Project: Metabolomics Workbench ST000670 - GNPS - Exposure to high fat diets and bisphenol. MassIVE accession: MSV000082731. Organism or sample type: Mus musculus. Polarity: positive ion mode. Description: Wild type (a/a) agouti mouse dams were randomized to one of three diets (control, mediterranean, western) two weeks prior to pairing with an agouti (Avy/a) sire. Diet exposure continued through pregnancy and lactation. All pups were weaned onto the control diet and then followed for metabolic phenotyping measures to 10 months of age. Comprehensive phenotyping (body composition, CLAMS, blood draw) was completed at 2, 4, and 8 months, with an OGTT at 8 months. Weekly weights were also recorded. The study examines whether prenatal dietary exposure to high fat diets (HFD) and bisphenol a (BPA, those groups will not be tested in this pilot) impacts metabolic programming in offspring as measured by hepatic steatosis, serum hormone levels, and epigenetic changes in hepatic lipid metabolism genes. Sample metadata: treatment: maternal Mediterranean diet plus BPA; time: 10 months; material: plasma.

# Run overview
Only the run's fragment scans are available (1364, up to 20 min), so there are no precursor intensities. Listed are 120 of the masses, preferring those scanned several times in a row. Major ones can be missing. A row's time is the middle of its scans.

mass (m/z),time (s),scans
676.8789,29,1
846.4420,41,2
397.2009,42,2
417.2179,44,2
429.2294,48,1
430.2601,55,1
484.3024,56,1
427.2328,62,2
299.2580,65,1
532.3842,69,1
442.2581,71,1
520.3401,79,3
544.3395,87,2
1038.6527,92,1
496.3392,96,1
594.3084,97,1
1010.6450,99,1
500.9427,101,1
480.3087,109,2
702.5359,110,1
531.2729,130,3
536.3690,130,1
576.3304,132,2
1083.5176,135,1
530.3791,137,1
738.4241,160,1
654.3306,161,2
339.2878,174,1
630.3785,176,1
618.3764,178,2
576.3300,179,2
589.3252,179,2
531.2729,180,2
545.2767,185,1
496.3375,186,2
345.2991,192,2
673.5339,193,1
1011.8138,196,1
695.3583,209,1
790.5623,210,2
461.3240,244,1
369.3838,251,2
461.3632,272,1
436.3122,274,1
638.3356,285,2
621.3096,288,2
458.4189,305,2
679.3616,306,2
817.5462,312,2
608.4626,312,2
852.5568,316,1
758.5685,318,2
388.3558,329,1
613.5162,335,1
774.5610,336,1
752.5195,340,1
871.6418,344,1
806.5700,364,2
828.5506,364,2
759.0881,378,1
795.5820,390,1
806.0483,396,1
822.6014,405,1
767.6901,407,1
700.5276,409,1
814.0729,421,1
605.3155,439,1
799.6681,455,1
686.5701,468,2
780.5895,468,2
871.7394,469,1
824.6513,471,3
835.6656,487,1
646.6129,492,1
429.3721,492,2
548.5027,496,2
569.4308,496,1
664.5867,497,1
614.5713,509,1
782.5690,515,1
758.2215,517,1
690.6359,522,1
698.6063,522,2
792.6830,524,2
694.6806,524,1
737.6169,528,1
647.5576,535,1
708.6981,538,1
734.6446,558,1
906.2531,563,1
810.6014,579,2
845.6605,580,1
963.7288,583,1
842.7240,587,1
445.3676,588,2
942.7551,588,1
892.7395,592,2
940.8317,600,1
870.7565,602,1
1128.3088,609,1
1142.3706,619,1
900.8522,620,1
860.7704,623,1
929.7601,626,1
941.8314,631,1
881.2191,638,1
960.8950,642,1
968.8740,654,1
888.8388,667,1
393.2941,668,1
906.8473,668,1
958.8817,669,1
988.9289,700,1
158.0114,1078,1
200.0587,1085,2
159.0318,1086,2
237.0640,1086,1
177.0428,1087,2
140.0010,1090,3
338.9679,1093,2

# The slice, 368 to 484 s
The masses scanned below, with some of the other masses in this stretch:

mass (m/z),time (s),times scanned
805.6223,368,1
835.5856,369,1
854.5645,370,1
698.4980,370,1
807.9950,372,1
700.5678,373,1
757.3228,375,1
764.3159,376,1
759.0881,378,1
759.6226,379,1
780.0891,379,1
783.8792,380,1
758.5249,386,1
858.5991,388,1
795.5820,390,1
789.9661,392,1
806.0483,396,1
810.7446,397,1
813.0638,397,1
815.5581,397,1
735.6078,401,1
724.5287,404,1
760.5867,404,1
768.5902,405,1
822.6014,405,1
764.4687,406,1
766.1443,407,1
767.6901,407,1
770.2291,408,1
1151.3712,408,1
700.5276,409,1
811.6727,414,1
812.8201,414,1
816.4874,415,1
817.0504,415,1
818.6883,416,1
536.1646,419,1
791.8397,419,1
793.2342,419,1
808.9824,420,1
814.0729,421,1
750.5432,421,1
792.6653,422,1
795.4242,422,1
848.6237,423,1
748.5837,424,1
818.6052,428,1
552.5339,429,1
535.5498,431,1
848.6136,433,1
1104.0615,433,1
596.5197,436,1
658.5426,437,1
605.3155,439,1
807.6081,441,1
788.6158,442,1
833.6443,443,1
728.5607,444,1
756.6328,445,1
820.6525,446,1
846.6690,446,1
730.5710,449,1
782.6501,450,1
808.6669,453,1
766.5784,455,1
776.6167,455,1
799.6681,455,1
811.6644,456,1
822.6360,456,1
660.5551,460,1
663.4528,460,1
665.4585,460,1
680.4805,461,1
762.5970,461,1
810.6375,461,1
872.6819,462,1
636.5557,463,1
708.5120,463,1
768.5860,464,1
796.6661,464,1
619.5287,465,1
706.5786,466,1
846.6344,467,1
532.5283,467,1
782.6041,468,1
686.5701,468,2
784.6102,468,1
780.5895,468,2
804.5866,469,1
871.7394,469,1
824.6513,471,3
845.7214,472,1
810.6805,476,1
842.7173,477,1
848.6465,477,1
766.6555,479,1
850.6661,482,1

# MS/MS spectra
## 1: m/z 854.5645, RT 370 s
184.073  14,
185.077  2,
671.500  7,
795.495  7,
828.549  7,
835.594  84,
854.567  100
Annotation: Best ion formula, uncertain: C50H81NO8P+. A better scan would help confirm this.

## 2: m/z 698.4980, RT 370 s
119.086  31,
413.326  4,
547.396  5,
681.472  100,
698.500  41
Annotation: Best ion formula, uncertain: C42H68NO7+. Confidence 0.58.
Structure candidates for C42H64O7 [M+NH4]+, most likely first: CCCCCCCCCCCCCCCCCC(=O)OCC(O)C1OC(c2ccc(C)c(C)c2)OC2COC(c3ccc(C)c(C)c3)OC21 0.14 | other 0.86
Peak assignments: 119.086 C9H11+ | 547.396 C33H55O6+ | 681.472 C42H65O7+ loss of NH3 | 698.500 precursor

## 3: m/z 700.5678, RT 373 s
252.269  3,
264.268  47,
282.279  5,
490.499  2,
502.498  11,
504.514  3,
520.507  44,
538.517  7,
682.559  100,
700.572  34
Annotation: A weak lead: HexCer 34:1;O2, C40H77NO8, [M+H]+. Confidence 0.54.
Peak assignments: 264.268 C18H34N+ | 282.279 C18H36NO+ | 502.498 C34H64NO+ | 520.507 C34H66NO2+ | 538.517 C34H68NO3+ | 682.559 C40H76NO7+ loss of H2O | 700.572 precursor

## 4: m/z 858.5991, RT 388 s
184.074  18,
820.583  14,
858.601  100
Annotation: C50H85NO8P+; most likely C50H84NO8P as [M+H]+. No structure assigned. Confidence 0.84. Class: Glycerophospholipids.
Peak assignments: 184.074 C5H15NO4P+ | 820.583 C47H83NO8P+ loss of C3H2 | 858.601 precursor

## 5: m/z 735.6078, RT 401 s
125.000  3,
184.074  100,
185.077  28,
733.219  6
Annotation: Candidate ion formulas, none certain: C40H83N2O9+ 0.13. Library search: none.

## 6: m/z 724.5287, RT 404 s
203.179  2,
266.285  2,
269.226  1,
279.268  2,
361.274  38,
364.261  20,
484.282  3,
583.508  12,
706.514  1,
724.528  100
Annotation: A weak lead: PE O-36:5, C41H74NO7P, [M+H]+. Confidence 0.59.
Peak assignments: 203.179 C15H23+ | 266.285 C18H36N+ | 279.268 C19H35O+ | 361.274 C23H37O3+ | 484.282 C25H43NO6P+ | 583.508 C39H67O3+ | 724.528 precursor

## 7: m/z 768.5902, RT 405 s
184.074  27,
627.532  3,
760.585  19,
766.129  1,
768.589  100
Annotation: Likely the lipid PC O-36:4 (C44H82NO7P, [M+H]+). Confidence 0.82.
Peak assignments: 184.074 C5H15NO4P+ | 768.589 precursor

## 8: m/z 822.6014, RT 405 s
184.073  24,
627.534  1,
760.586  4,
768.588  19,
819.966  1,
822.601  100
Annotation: Best ion formula, uncertain: C47H85NO8P+. Confidence 0.76. Class: Glycerophospholipids.
Peak assignments: 184.073 C5H15NO4P+ | 768.588 C44H83NO7P+ loss of C3H2O | 822.601 precursor

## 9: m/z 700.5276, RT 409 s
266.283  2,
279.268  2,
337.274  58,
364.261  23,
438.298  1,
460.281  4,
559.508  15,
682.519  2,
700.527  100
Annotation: A weak lead: PE O-34:3, C39H74NO7P, [M+H]+. Confidence 0.58.
Peak assignments: 337.274 C21H37O3+ | 460.281 C23H43NO6P+ | 559.508 C37H67O3+ | 700.527 precursor

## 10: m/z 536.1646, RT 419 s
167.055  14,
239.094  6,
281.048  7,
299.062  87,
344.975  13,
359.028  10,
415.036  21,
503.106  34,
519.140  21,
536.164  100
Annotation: Reads as siloxane background ion. Confidence 0.95.

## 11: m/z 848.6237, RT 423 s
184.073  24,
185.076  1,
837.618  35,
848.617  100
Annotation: Best ion formula, uncertain: C49H87NO8P+. A better scan would help confirm this.

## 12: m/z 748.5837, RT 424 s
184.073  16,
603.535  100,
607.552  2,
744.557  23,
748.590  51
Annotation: A weak lead: PC 33:0, C41H82NO8P, [M+H]+. A better scan would help confirm this. Confidence 0.68.
Peak assignments: 184.073 C5H15NO4P+ | 603.535 C39H71O4+ | 748.590 precursor

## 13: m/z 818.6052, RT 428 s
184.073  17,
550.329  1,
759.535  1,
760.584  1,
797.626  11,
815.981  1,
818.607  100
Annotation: C48H85NO7P+; most likely C48H84NO7P as [M+H]+. No structure assigned. Confidence 0.78. Class: Glycerophospholipids.
Peak assignments: 184.073 C5H15NO4P+ | 818.607 precursor

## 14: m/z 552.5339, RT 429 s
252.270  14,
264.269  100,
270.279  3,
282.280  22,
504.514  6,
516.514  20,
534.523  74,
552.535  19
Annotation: Level 3: Cer 18:1;O2/17:0 | C35H69NO3 | [M+H]+. Double-bond positions are not determined.
Peak assignments: 252.270 C17H34N+ | 264.269 C18H34N+ | 282.280 C18H36NO+ | 504.514 C34H66NO+ loss of CH4O2 | 516.514 C35H66NO+ loss of 2 H2O | 534.523 C35H68NO2+ loss of H2O | 552.535 precursor

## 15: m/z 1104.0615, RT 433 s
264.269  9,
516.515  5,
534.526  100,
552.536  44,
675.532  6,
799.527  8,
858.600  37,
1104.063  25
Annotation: Appears at about the same time as scan 14, and together they fit one molecule, C35H69NO3, as [M+H]+ there and [2M+H]+ here. That would make the ion C70H139N2O6+.

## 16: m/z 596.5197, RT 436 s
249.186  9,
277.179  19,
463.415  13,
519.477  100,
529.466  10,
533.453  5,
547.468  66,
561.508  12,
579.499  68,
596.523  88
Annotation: Best ion formula, uncertain: C36H70NO5+. Confidence 0.62.
Peak assignments: 249.186 C16H25O2+ | 277.179 C17H25O3+ | 463.415 C30H55O3+ | 519.477 C34H63O3+ loss of C2H7NO2 | 529.466 C35H61O3+ | 533.453 C34H61O4+ | 547.468 C35H63O4+ | 579.499 C36H67O5+ loss of NH3 | 596.523 precursor

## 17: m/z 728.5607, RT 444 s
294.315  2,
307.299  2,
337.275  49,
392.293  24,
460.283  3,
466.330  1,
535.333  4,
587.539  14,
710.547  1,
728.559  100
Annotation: A weak lead: PE O-36:3, C41H78NO7P, [M+H]+. Confidence 0.52.
Peak assignments: 307.299 C21H39O+ | 337.275 C21H37O3+ | 460.283 C23H43NO6P+ | 587.539 C39H71O3+ | 728.559 precursor

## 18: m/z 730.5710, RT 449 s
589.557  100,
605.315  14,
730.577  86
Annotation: Best ion formula, uncertain: C41H81NO7P+. Confidence 0.87. Class: Glycerophospholipids.
Peak assignments: 589.557 C39H73O3+ | 730.577 precursor

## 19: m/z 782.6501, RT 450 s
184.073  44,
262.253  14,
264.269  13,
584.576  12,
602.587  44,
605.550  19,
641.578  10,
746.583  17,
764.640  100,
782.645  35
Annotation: Neutral losses: H2O to 764.640, C6H12O6 to 602.587. Formula: undetermined. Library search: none.

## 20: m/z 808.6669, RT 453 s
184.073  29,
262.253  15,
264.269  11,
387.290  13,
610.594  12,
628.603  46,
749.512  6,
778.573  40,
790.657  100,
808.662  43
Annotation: A weak lead: HexCer 42:3;O2, C48H89NO8, [M+H]+. Confidence 0.58.
Peak assignments: 262.253 C18H32N+ | 264.269 C18H34N+ | 387.290 C25H39O3+ | 610.594 C42H76NO+ | 628.603 C42H78NO2+ | 790.657 C48H88NO7+ loss of H2O | 808.662 precursor

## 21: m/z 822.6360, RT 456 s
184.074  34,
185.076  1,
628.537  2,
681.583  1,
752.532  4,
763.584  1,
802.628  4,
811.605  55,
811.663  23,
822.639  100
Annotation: Level 3: PC O-40:5 | C48H88NO7P | [M+H]+. Sum composition; the individual chains are not resolved.
Peak assignments: 184.074 C5H15NO4P+ | 822.639 precursor

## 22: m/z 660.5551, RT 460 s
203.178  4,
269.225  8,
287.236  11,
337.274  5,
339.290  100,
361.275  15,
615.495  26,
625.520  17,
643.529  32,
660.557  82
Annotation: DG 18:1_20:4, C41H70O5, [M+NH4]+; diacylglycerol by its class-specific fragments. Chain lengths come from the fragments; sn-positions and double-bond positions are open.
Peak assignments: 269.225 C20H29+ | 287.236 C20H31O+ | 337.274 C21H37O3+ | 339.290 C21H39O3+ | 361.275 C23H37O3+ | 615.495 C39H67O5+ loss of C2H7N | 625.520 C41H69O4+ loss of H2O + NH3 | 643.529 C41H71O5+ loss of NH3 | 660.557 precursor

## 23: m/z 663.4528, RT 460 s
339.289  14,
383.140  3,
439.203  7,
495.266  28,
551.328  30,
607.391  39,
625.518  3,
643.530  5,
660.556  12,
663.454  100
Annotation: [M+H]+ of C42H63O4P, probably Tris(2,4-di-tert-butylphenyl)phosphate, CC(C)(C)c1ccc(OP(=O)(Oc2ccc(C(C)(C)C)cc2C(C)(C)C)Oc2ccc(C(C)(C)C)cc2C(C)(C)C)c(C(C)(C)C)c1. Confidence 0.76. Class: Organic phosphoric acids and derivatives.
Structure candidates for C42H63O4P [M+H]+, most likely first: Tris(2,4-di-tert-butylphenyl)phosphate, CC(C)(C)c1ccc(OP(=O)(Oc2ccc(C(C)(C)C)cc2C(C)(C)C)Oc2ccc(C(C)(C)C)cc2C(C)(C)C)c(C(C)(C)C)c1 0.76 | tris(3,5-ditert-butylphenyl) phosphate, CC(C)(C)c1cc(OP(=O)(Oc2cc(C(C)(C)C)cc(C(C)(C)C)c2)Oc2cc(C(C)(C)C)cc(C(C)(C)C)c2)cc(C(C)(C)C)c1 0.04 | other 0.20
Peak assignments: 383.140 C22H24O4P+ | 439.203 C26H32O4P+ | 495.266 C30H40O4P+ | 551.328 C34H48O4P+ | 607.391 C38H56O4P+ loss of C4H8 | 663.454 precursor

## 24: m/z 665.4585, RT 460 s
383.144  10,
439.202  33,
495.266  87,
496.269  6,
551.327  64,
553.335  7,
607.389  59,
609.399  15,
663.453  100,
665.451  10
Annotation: Tentatively Tris(2,4-di-tert-butylphenyl)phosphate, CC(C)(C)c1ccc(OP(=O)(Oc2ccc(C(C)(C)C)cc2C(C)(C)C)Oc2ccc(C(C)(C)C)cc2C(C)(C)C)c(C(C)(C)C)c1 (C42H63O4P, [M+H]+). What was isolated is the M+2 isotope of that ion. Confidence 0.60.

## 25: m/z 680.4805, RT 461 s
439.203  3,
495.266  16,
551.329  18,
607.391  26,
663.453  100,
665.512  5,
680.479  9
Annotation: Appears at about the same time as scan 23, and together they fit one molecule, C42H63O4P, as [M+H]+ there and [M+NH4]+ here. [M+NH4]+ of C42H63O4P, probably Tris(2,4-di-tert-butylphenyl)phosphate, CC(C)(C)c1ccc(OP(=O)(Oc2ccc(C(C)(C)C)cc2C(C)(C)C)Oc2ccc(C(C)(C)C)cc2C(C)(C)C)c(C(C)(C)C)c1. Confidence 0.73. Class: Organic phosphoric acids and derivatives.
Structure candidates for C42H63O4P [M+NH4]+, most likely first: Tris(2,4-di-tert-butylphenyl)phosphate, CC(C)(C)c1ccc(OP(=O)(Oc2ccc(C(C)(C)C)cc2C(C)(C)C)Oc2ccc(C(C)(C)C)cc2C(C)(C)C)c(C(C)(C)C)c1 0.73 | tris(3,5-ditert-butylphenyl) phosphate, CC(C)(C)c1cc(OP(=O)(Oc2cc(C(C)(C)C)cc(C(C)(C)C)c2)Oc2cc(C(C)(C)C)cc(C(C)(C)C)c2)cc(C(C)(C)C)c1 0.04 | other 0.23
Peak assignments: 495.266 C30H40O4P+ | 551.329 C34H48O4P+ | 607.391 C38H56O4P+ loss of C4H11N | 663.453 C42H64O4P+ loss of NH3 | 680.479 precursor

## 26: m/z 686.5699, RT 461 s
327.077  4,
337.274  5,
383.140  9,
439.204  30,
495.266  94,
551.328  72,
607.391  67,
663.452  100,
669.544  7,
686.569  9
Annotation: Best ion formula, uncertain: C43H76NO5+. Much of the strong signal is not assigned to this ion.

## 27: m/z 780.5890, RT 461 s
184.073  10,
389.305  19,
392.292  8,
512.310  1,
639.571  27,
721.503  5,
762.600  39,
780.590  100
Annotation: Best ion formula, uncertain: C45H83NO7P+. Confidence 0.79. Class: Glycerophospholipids.
Peak assignments: 184.073 C5H15NO4P+ | 389.305 C25H41O3+ | 639.571 C43H75O3+ | 780.590 precursor

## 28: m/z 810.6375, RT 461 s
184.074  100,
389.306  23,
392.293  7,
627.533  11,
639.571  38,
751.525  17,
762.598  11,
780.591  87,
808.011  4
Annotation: Best ion formula, uncertain: C47H89NO7P+. Confidence 0.74.
Peak assignments: 184.074 C5H15NO4P+ | 389.306 C25H41O3+ | 627.533 C41H71O4+ | 639.571 C43H75O3+ | 780.591 C45H83NO7P+ loss of C2H6

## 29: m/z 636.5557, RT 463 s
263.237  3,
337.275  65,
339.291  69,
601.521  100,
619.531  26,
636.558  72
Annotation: Fragments are those of a diacylglycerol. Mass fits DG 18:1_18:2, C39H70O5, as [M+NH4]+.
Peak assignments: 337.275 C21H37O3+ | 339.291 C21H39O3+ | 601.521 C39H69O4+ loss of H2O + NH3 | 619.531 C39H71O5+ loss of NH3 | 636.558 precursor

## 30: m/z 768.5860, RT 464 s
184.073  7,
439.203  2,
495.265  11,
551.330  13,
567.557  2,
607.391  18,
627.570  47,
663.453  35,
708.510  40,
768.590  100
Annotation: Best ion formula, uncertain: C44H83NO7P+. A better scan would help confirm this. Confidence 0.76.
Peak assignments: 184.073 C5H15NO4P+ | 627.570 C42H75O3+ | 768.590 precursor

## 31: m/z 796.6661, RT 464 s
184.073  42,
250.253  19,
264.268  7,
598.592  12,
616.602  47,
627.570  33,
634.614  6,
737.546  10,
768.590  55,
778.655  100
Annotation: Neutral losses: H2O to 778.655, C6H12O6 to 616.602. Formula: undetermined. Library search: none.

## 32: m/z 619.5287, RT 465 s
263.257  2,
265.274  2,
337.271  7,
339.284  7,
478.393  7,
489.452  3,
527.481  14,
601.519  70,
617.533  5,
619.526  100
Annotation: Appears at about the same time as scan 29, and together they fit one molecule, C39H70O5, as [M+NH4]+ there and [M+H]+ here. The ion is then C39H71O5+.
Peak assignments: 337.271 C21H37O3+ | 489.452 C29H61O5+ | 527.481 C36H63O2+ loss of C3H8O3 | 601.519 C39H69O4+ loss of H2O | 619.526 precursor

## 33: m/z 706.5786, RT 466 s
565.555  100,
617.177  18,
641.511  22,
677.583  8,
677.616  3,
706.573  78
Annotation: C39H81NO7P+; most likely C39H80NO7P as [M+H]+. No structure assigned. Confidence 0.98. Class: Glycerophospholipids.
Peak assignments: 565.555 C37H73O3+ | 706.573 precursor

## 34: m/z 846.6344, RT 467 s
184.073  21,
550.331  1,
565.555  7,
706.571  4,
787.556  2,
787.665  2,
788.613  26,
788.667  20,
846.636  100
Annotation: Likely the lipid PC O-40:4 (C48H90NO7P, [M+Na]+). A better scan would help confirm this. Confidence 0.76.
Peak assignments: 565.555 C37H73O3+ | 787.556 C45H81NaO7P+ loss of C3H9N | 846.636 precursor

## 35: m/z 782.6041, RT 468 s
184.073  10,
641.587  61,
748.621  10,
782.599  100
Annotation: Best ion formula, uncertain: C45H85NO7P+. Confidence 0.88. Class: Glycerophospholipids.
Peak assignments: 184.073 C5H15NO4P+ | 641.587 C43H77O3+ | 782.599 precursor

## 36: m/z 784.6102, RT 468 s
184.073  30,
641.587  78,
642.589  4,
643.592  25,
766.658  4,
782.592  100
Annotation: Best ion formula, uncertain: C45H85NO7P+. What was isolated is the M+2 isotope of that ion.

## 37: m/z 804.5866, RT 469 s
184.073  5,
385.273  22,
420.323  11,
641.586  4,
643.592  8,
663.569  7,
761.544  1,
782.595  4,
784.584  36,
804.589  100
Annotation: Best ion formula, uncertain: C47H83NO7P+. Confidence 0.88. Class: Glycerophospholipids. A better scan would help confirm this.
Peak assignments: 184.073 C5H15NO4P+ | 641.586 C43H77O3+ | 804.589 precursor

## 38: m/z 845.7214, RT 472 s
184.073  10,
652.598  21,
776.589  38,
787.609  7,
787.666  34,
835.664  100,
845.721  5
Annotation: Best ion formula, uncertain: C48H97N2O9+. Another ion of the same compound would help confirm this. Much of the strong signal is not assigned to this ion.

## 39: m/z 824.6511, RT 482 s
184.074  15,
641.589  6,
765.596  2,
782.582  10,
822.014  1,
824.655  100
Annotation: This mass peaks at the same time as that of scan 34, and the two masses fit one molecule, C48H90NO7P, as [M+Na]+ there and [M+H]+ here. Level 3: PC O-40:4 | C48H90NO7P | [M+H]+.
Peak assignments: 184.074 C5H15NO4P+ | 641.589 C43H77O3+ | 824.655 precursor

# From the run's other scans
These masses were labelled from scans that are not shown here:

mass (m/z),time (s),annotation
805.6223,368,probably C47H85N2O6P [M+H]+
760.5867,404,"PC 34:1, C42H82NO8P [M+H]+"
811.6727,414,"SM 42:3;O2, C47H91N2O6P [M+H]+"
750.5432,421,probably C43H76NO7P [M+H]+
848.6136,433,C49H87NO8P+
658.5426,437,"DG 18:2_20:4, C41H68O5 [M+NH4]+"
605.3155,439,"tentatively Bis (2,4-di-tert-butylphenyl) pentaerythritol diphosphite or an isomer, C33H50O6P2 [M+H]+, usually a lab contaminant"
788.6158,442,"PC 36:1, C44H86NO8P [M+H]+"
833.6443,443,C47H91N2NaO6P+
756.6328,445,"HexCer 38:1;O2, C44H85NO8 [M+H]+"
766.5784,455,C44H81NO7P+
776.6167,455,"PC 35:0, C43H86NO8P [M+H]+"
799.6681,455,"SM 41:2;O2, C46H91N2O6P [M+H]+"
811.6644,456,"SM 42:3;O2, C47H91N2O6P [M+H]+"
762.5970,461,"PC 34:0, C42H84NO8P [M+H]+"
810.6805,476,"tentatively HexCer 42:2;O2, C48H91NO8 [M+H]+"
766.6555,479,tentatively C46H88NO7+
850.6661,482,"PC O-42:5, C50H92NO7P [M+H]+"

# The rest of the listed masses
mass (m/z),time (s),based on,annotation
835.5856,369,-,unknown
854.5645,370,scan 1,tentatively C50H81NO8P+
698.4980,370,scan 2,tentatively C42H68NO7+
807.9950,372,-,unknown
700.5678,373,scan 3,"tentatively HexCer 34:1;O2, C40H77NO8 [M+H]+"
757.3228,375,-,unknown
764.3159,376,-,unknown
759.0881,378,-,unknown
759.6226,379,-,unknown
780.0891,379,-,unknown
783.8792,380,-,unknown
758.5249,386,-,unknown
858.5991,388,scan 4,probably C50H84NO8P [M+H]+
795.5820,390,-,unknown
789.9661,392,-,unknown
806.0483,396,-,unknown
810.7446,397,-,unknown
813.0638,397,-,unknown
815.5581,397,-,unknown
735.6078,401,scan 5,unknown
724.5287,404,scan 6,"tentatively PE O-36:5, C41H74NO7P [M+H]+"
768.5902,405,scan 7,"likely PC O-36:4, C44H82NO7P [M+H]+"
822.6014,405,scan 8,tentatively C47H85NO8P+
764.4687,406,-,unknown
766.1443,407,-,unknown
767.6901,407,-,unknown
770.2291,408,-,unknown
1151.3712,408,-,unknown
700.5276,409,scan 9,"tentatively PE O-34:3, C39H74NO7P [M+H]+"
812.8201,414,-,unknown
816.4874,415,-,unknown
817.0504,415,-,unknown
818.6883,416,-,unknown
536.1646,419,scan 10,probably a siloxane background ion
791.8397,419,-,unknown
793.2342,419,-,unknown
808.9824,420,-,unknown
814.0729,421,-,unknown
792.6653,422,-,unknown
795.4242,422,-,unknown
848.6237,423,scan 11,tentatively C49H87NO8P+
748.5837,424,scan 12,"tentatively PC 33:0, C41H82NO8P [M+H]+"
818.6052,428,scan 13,probably C48H84NO7P [M+H]+
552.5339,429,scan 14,"Cer 18:1;O2/17:0, C35H69NO3 [M+H]+"
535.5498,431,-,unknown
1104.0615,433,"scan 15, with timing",probably [2M+H]+ of the molecule that gives 552.5339 (Cer 18:1;O2/17:0)
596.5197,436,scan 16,tentatively C36H70NO5+
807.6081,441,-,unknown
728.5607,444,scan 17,"tentatively PE O-36:3, C41H78NO7P [M+H]+"
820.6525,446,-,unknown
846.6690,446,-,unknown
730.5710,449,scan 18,tentatively C41H81NO7P+
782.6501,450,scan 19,unknown
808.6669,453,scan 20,"tentatively HexCer 42:3;O2, C48H89NO8 [M+H]+"
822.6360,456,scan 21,"PC O-40:5, C48H88NO7P [M+H]+"
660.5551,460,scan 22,"DG 18:1_20:4, C41H70O5 [M+NH4]+"
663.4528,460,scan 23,"likely Tris(2,4-di-tert-butylphenyl)phosphate, C42H63O4P [M+H]+, usually a lab contaminant"
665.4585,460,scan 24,perhaps an isotope peak of C42H64O4P+
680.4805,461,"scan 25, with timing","probably [M+NH4]+ of the molecule that gives 663.4528 (likely Tris(2,4-di-tert-butylphenyl)phosphate), usually a lab contaminant"
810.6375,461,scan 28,tentatively C47H89NO7P+
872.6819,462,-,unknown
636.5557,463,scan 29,"DG 18:1_18:2, C39H70O5 [M+NH4]+"
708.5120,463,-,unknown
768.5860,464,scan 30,tentatively C44H83NO7P+
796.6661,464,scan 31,unknown
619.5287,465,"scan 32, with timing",probably [M+H]+ of the molecule that gives 636.5557 (DG 18:1_18:2)
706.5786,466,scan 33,probably C39H80NO7P [M+H]+
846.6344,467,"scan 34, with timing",probably [M+Na]+ of the molecule that gives 824.6513 (PC O-40:4)
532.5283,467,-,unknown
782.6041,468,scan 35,tentatively C45H85NO7P+
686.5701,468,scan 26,tentatively C43H76NO5+ (the spectrum may be mixed)
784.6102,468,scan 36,perhaps an isotope peak of C45H85NO7P+
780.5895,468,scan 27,tentatively C45H83NO7P+
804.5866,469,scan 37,tentatively C47H83NO7P+
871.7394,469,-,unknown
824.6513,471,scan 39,"PC O-40:4, C48H90NO7P [M+H]+"
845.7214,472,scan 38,tentatively C48H97N2O9+ (the spectrum may be mixed)
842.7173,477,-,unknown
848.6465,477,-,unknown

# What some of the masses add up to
- At 429 s, 2 masses probably come from one molecule, Cer 18:1;O2/17:0 (C35H69NO3): 552.5339 [M+H]+ and 1104.0615 [2M+H]+.
- At 460 s, 2 masses probably come from one molecule, likely Tris(2,4-di-tert-butylphenyl)phosphate (C42H63O4P), usually a lab contaminant: 663.4528 [M+H]+ and 680.4805 [M+NH4]+.
- At 463 s, 2 masses probably come from one molecule, DG 18:1_18:2 (C39H70O5): 636.5557 [M+NH4]+ and 619.5287 [M+H]+.
- At 471 s, 2 masses probably come from one molecule, PC O-40:4 (C48H90NO7P): 824.6513 [M+H]+ and 846.6344 [M+Na]+.